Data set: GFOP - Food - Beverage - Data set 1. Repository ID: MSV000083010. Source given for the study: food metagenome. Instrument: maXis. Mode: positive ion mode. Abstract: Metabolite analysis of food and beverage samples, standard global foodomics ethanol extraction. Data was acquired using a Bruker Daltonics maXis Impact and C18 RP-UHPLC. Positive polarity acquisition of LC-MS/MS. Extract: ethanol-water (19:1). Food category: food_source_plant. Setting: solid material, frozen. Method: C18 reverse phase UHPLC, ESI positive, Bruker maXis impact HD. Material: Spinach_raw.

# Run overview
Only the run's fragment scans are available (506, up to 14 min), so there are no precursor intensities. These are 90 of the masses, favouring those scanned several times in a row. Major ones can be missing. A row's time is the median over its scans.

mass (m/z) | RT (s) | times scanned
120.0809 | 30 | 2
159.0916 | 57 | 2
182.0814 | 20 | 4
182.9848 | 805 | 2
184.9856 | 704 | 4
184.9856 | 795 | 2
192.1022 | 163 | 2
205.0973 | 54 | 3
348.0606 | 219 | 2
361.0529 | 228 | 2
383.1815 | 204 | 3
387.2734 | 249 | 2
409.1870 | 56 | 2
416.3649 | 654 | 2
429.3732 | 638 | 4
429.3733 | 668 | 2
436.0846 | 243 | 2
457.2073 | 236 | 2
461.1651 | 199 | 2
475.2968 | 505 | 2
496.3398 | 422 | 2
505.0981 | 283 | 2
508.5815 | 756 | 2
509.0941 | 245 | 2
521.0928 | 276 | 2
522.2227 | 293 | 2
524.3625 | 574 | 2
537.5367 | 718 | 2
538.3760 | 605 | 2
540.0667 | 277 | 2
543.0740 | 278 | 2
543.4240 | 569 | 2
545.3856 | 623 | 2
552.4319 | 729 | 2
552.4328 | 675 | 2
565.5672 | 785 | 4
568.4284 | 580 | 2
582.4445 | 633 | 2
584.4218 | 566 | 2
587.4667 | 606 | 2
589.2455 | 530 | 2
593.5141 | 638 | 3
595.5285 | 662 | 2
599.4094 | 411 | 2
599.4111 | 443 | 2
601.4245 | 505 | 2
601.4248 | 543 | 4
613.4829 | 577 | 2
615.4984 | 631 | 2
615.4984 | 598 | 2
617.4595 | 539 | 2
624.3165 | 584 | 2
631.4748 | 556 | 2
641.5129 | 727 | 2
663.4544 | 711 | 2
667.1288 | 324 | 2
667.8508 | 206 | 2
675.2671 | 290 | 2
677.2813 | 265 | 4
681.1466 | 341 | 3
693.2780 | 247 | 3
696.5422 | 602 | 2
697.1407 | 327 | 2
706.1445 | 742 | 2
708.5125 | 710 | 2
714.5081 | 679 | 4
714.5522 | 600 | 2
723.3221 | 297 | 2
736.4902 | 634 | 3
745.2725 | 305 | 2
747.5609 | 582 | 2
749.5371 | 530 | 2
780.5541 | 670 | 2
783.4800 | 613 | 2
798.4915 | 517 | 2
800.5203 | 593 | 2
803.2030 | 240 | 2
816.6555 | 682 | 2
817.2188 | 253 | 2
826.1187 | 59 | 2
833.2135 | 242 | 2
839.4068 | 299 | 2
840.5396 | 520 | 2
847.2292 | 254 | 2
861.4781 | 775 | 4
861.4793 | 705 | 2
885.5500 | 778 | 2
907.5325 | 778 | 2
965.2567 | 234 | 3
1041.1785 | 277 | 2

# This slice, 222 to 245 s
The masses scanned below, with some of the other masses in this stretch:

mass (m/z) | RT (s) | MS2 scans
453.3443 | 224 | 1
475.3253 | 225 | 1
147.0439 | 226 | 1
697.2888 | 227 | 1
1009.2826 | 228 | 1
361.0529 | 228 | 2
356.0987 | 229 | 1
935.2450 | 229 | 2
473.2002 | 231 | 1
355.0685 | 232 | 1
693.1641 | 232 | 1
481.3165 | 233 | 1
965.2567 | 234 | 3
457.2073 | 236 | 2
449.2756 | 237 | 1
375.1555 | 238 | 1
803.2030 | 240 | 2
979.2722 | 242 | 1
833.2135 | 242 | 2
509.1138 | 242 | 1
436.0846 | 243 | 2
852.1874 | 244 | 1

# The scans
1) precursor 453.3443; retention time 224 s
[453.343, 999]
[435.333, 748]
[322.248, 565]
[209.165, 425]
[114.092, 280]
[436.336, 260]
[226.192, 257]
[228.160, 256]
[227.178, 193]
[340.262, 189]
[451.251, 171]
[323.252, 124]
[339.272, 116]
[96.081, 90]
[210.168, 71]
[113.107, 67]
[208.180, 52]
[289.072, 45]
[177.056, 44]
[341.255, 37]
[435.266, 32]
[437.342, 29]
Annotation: Composition C24H45N4O4+; not identified further.
Peak assignments: 96.081 C6H10N+ | 113.107 C6H13N2+ | 114.092 C6H12NO+ | 177.056 C10H9O3+ | 208.180 C12H22N3+ | 209.165 C12H21N2O+ | 226.192 C12H24N3O+ | 228.160 C12H22NO3+ | 322.248 C18H32N3O2+ (C6H13NO2 lost) | 341.255 C17H33N4O3+ (C7H12O lost) | 435.333 C24H43N4O3+ (H2O lost) | 453.343 C24H45N4O4+ (precursor)

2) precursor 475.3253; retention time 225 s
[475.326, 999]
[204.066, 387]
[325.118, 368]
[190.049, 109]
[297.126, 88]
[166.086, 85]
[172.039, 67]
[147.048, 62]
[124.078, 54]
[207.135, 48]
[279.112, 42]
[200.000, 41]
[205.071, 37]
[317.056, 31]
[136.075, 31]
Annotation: Composition C24H44N4NaO4+; not identified further. Another ion of the same compound would help confirm this.

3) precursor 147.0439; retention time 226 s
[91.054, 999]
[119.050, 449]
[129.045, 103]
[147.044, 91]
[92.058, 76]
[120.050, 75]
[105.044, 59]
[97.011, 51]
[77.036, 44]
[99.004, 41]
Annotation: Composition C9H7O2+; not identified further.
Peak assignments: 91.054 C7H7+ (C2O2 lost) | 119.050 C8H7O+ (CO lost) | 147.044 C9H7O2+ (precursor)

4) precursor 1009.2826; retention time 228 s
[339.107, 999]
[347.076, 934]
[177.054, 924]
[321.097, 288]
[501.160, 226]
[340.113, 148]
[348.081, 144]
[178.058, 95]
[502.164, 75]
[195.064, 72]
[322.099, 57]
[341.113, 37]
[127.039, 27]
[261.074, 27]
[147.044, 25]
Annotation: Composition C45H53O26+; not identified further. Likely class: Flavonoids.
Peak assignments: 177.054 C10H9O3+ | 321.097 C16H17O7+ | 339.107 C16H19O8+ | 347.076 C17H15O8+ | 501.160 C22H29O13+

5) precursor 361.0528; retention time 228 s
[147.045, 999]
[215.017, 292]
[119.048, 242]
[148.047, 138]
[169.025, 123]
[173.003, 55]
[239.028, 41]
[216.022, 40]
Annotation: Ion C15H14NaO9+, likely [M+Na]+ of C15H14O9; structure open.
Peak assignments: 147.045 C9H7O2+ | 169.025 C9H6NaO2+ (C6H8O7 lost)
Ranked candidates for C15H14O9 [M+Na]+: 2-O-acetyl-trans-coutaric acid, CC(=O)OC(C(=O)O)C(OC(=O)C=Cc1ccc(O)cc1)C(=O)O (10%) | O=C(O)CC(C(=O)O)C(OC(=O)C=Cc1ccc(O)cc1)C(=O)O (7%) | O=C(O)CC(CC(=O)O)(OC(=O)C=Cc1ccc(O)cc1)C(=O)O (in silico) (4%) | not listed (79%)

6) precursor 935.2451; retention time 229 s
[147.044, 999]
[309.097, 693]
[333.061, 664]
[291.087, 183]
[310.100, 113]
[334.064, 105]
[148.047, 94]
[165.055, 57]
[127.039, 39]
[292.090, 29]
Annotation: Tentatively COc1c(O)cc2oc(-c3ccc(O)c(O)c3)c(OC3OC(COC4OC(CO)C(O)C(O)C4OC(=O)C=Cc4ccc(O)cc4)C(O)C(O)C3OC3OCC(O)(CO)C3O)c(=O)c2c1O or a related isomer (C42H46O24, [M+H]+).
Peak assignments: 147.044 C9H7O2+ | 165.055 C9H9O3+ | 291.087 C15H15O6+ | 309.097 C15H17O7+ | 333.061 C16H13O8+
Ranked candidates for C42H46O24 [M+H]+: COc1c(O)cc2oc(-c3ccc(O)c(O)c3)c(OC3OC(COC4OC(CO)C(O)C(O)C4OC(=O)C=Cc4ccc(O)cc4)C(O)C(O)C3OC3OCC(O)(CO)C3O)c(=O)c2c1O (12%) | not listed (88%)

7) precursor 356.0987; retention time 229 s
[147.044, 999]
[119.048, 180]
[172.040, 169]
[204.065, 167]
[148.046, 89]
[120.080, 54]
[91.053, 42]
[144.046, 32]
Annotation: Elutes with scan 5, and together they fit one molecule, C15H14O9, as [M+Na]+ there and [M+NH4]+ here. That would make the ion C15H18NO9+.
Peak assignments: 91.053 C7H7+ | 147.044 C9H7O2+ | 172.040 C10H6NO2+ (C5H12O7 lost) | 204.065 C11H10NO3+ (C4H8O6 lost)
Ranked candidates for C15H14O9 [M+NH4]+: 2-O-acetyl-trans-coutaric acid, CC(=O)OC(C(=O)O)C(OC(=O)C=Cc1ccc(O)cc1)C(=O)O (10%) | O=C(O)CC(C(=O)O)C(OC(=O)C=Cc1ccc(O)cc1)C(=O)O (9%) | O=C(O)CC(CC(=O)O)(OC(=O)C=Cc1ccc(O)cc1)C(=O)O (in silico) (5%) | not listed (76%)

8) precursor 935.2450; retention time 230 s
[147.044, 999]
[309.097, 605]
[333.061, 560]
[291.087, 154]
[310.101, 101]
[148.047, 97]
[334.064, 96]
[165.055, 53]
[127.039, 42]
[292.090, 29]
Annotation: Tentatively COc1c(O)cc2oc(-c3ccc(O)c(O)c3)c(OC3OC(COC4OC(CO)C(O)C(O)C4OC(=O)C=Cc4ccc(O)cc4)C(O)C(O)C3OC3OCC(O)(CO)C3O)c(=O)c2c1O or a related isomer (C42H46O24, [M+H]+).
Peak assignments: 127.039 C6H7O3+ | 147.044 C9H7O2+ | 165.055 C9H9O3+ | 291.087 C15H15O6+ | 309.097 C15H17O7+ | 333.061 C16H13O8+
Ranked candidates for C42H46O24 [M+H]+: COc1c(O)cc2oc(-c3ccc(O)c(O)c3)c(OC3OC(COC4OC(CO)C(O)C(O)C4OC(=O)C=Cc4ccc(O)cc4)C(O)C(O)C3OC3OCC(O)(CO)C3O)c(=O)c2c1O (12%) | not listed (88%)

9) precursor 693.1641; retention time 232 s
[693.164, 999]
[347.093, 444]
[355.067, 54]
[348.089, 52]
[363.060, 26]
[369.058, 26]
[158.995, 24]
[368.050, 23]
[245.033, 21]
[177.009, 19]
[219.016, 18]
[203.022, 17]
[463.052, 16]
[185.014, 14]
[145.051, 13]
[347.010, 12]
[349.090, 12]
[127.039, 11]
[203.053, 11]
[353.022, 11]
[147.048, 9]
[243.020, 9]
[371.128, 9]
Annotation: Composition C29H34NaO18+; not identified further.

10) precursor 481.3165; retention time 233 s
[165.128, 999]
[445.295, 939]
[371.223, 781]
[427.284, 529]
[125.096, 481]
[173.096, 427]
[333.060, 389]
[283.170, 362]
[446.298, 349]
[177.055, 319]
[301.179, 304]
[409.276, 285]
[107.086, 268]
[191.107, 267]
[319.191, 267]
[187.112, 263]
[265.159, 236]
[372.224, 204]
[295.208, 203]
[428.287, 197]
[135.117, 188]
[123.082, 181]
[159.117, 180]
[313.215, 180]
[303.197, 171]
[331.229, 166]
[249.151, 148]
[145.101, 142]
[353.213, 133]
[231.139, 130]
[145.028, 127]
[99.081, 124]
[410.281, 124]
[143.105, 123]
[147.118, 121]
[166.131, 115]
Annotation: [M+H]+ of C27H44O7; probably Ecdysterone, CC(C)(O)CCC(O)C(C)(O)C1CCC2(O)C3=CC(=O)C4CC(O)C(O)CC4(C)C3CCC12C or a near isomer.
Peak assignments: 99.081 C6H11O+ | 107.086 C8H11+ | 125.096 C8H13O+ | 135.117 C10H15+ | 145.028 C9H5O2+ | 145.101 C11H13+ | 147.118 C11H15+ | 159.117 C12H15+ | 165.128 C11H17O+ | 173.096 C12H13O+ | 177.055 C10H9O3+ | 187.112 C13H15O+ | 191.107 C12H15O2+ | 231.139 C15H19O2+ | 319.191 C19H27O4+ (C8H18O3 lost) | 427.284 C27H39O4+ (3 H2O lost) | 445.295 C27H41O5+ (2 H2O lost)

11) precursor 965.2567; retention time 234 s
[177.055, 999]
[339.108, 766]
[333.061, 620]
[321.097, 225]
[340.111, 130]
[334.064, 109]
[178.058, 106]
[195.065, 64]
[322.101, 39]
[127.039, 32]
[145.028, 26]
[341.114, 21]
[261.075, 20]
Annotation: Composition C43H49O25+; not identified further. Likely class: Flavonoids.
Peak assignments: 177.055 C10H9O3+ | 195.065 C10H11O4+ | 321.097 C16H17O7+ | 333.061 C16H13O8+ | 339.108 C16H19O8+

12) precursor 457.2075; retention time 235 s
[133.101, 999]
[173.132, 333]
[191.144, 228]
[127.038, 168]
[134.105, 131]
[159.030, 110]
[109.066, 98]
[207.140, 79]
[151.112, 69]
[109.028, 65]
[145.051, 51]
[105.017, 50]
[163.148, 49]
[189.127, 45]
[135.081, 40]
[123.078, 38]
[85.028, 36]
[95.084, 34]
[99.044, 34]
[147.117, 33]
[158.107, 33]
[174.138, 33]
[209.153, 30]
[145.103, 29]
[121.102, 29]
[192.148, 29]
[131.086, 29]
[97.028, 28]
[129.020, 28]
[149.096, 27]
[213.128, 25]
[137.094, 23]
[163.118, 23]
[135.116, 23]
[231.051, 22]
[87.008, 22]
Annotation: Composition C22H33O10+; not identified further.
Peak assignments: 109.028 C6H5O2+ | 127.038 C6H7O3+ | 133.101 C10H13+ | 135.081 C9H11O+ | 151.112 C10H15O+ | 159.030 C6H7O5+ | 163.148 C12H19+ | 173.132 C13H17+ | 189.127 C13H17O+ | 191.144 C13H19O+

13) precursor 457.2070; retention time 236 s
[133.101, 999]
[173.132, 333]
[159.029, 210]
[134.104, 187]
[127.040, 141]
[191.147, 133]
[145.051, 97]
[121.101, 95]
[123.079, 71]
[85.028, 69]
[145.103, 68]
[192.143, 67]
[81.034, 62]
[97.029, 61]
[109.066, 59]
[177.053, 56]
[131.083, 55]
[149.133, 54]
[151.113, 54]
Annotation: Tentative composition C22H33O10+. Another ion of the same compound would help confirm this.
Peak assignments: 81.034 C5H5O+ | 85.028 C4H5O2+ | 97.029 C5H5O2+ | 121.101 C9H13+ | 127.040 C6H7O3+ | 133.101 C10H13+ | 145.051 C6H9O4+ | 149.133 C11H17+ | 159.029 C6H7O5+

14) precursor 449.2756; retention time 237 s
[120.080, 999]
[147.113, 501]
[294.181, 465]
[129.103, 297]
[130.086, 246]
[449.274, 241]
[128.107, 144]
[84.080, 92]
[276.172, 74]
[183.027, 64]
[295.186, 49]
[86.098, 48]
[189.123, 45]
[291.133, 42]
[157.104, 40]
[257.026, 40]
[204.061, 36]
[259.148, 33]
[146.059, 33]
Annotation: Ion C23H37N4O5+, likely [M+H]+ of C23H36N4O5; structure open.
Peak assignments: 84.080 C5H10N+ | 120.080 C8H10N+ | 128.107 C7H14NO+ | 129.103 C6H13N2O+ | 130.086 C6H12NO2+ | 147.113 C6H15N2O2+ | 189.123 C8H17N2O3+ | 291.133 C15H19N2O4+ (C8H18N2O lost) | 294.181 C15H24N3O3+ (C8H13NO2 lost) | 449.274 C23H37N4O5+ (precursor)
Ranked candidates for C23H36N4O5 [M+H]+: CCC(C)C(NC(C)=O)C(=O)NC(Cc1ccccc1)C(=O)NC(CCCCN)C(=O)O (in silico) (12%) | CC(=O)NC(CC(C)C)C(=O)NC(Cc1ccccc1)C(=O)NC(CCCCN)C(=O)O (in silico) (8%) | not listed (80%)

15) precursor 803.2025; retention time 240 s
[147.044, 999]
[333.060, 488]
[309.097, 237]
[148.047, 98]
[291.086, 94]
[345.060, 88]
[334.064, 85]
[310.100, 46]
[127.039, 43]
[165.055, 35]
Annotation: Composition C37H39O20+; not identified further.
Peak assignments: 127.039 C6H7O3+ | 147.044 C9H7O2+ | 291.086 C15H15O6+ | 309.097 C15H17O7+ | 333.060 C16H13O8+ | 345.060 C17H13O8+

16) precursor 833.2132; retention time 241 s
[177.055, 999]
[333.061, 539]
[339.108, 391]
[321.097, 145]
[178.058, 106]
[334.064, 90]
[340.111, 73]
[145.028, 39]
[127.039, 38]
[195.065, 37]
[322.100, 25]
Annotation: Tentatively COc1cc(C=CC(=O)OC2C(OCC3OC(Oc4c(-c5ccc(O)c(O)c5)oc5cc(O)c(OC)c(O)c5c4=O)C(O)C(O)C3O)OC(CO)C(O)C2O)ccc1O or a related isomer (C38H40O21, [M+H]+).
Peak assignments: 177.055 C10H9O3+ | 321.097 C16H17O7+ | 333.061 C16H13O8+ | 339.108 C16H19O8+
Ranked candidates for C38H40O21 [M+H]+: COc1cc(C=CC(=O)OC2C(OCC3OC(Oc4c(-c5ccc(O)c(O)c5)oc5cc(O)c(OC)c(O)c5c4=O)C(O)C(O)C3O)OC(CO)C(O)C2O)ccc1O (15%) | COc1cc(C=CC(=O)OC2C(OC3C(Oc4c(-c5ccc(O)c(O)c5)oc5cc(O)c(OC)c(O)c5c4=O)OC(CO)C(O)C3O)OC(CO)C(O)C2O)ccc1O (in silico) (4%) | not listed (81%)

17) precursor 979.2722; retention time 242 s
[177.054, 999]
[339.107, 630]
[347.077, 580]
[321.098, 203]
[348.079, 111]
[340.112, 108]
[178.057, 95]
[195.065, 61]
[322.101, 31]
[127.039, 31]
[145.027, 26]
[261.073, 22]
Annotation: Ion C44H51O25+, likely [M+H]+ of C44H50O25; structure open. Likely class: Flavonoids.
Peak assignments: 177.054 C10H9O3+ | 195.065 C10H11O4+ | 321.098 C16H17O7+ | 339.107 C16H19O8+ | 347.077 C17H15O8+
Ranked candidates for C44H50O25 [M+H]+: COc1cc(C=CC(=O)OC2C(OCC3OC(Oc4c(-c5ccc(O)c(OC)c5)oc5cc(O)c(OC)c(O)c5c4=O)C(OC4OCC(O)(CO)C4O)C(O)C3O)OC(CO)C(O)C2O)ccc1O (18%) | not listed (82%)

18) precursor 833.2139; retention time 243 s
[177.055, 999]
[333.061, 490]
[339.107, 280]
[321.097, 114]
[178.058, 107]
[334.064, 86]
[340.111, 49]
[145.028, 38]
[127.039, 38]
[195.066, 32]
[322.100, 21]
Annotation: Tentatively COc1cc(C=CC(=O)OC2C(OCC3OC(Oc4c(-c5ccc(O)c(O)c5)oc5cc(O)c(OC)c(O)c5c4=O)C(O)C(O)C3O)OC(CO)C(O)C2O)ccc1O or a related isomer (C38H40O21, [M+H]+).
Peak assignments: 177.055 C10H9O3+ | 321.097 C16H17O7+ | 333.061 C16H13O8+ | 339.107 C16H19O8+
Ranked candidates for C38H40O21 [M+H]+: COc1cc(C=CC(=O)OC2C(OCC3OC(Oc4c(-c5ccc(O)c(O)c5)oc5cc(O)c(OC)c(O)c5c4=O)C(O)C(O)C3O)OC(CO)C(O)C2O)ccc1O (15%) | COc1cc(C=CC(=O)OC2C(OC3C(Oc4c(-c5ccc(O)c(O)c5)oc5cc(O)c(OC)c(O)c5c4=O)OC(CO)C(O)C3O)OC(CO)C(O)C2O)ccc1O (in silico) (4%) | not listed (81%)

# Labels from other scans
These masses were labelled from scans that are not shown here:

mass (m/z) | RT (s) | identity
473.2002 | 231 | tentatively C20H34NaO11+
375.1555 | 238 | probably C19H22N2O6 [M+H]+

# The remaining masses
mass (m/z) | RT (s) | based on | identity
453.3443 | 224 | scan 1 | C24H45N4O4+
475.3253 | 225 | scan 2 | probably C24H44N4NaO4+
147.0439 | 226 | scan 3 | C9H7O2+
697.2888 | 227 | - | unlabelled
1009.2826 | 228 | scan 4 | C45H53O26+
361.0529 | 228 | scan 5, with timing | probably [M+Na]+ of the molecule that gives 356.0987 (C15H14O9)
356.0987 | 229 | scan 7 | probably C15H14O9 [M+NH4]+
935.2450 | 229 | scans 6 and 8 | tentatively COc1c(O)cc2oc(-c3ccc(O)c(O)c3)c(OC3OC(COC4OC(CO)C(O)C(O)C4OC(=O)C=Cc4ccc(O)cc4)C(O)C(O)C3OC3OCC(O)(CO)C3O)c(=O)c2c1O or an isomer, C42H46O24 [M+H]+
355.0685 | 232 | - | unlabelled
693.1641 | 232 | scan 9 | probably C29H34NaO18+
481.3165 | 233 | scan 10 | likely Ecdysterone or an isomer, C27H44O7 [M+H]+
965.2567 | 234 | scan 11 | C43H49O25+
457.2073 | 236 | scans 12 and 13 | C22H33O10+
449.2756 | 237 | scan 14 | probably C23H36N4O5 [M+H]+
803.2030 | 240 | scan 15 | C37H39O20+
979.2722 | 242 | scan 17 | probably C44H50O25 [M+H]+
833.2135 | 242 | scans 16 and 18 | tentatively COc1cc(C=CC(=O)OC2C(OCC3OC(Oc4c(-c5ccc(O)c(O)c5)oc5cc(O)c(OC)c(O)c5c4=O)C(O)C(O)C3O)OC(CO)C(O)C2O)ccc1O or an isomer, C38H40O21 [M+H]+
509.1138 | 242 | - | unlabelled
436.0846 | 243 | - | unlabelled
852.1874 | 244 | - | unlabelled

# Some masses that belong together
- At 229 s, 2 masses probably come from one molecule, C15H14O9: 356.0987 [M+NH4]+ and 361.0529 [M+Na]+.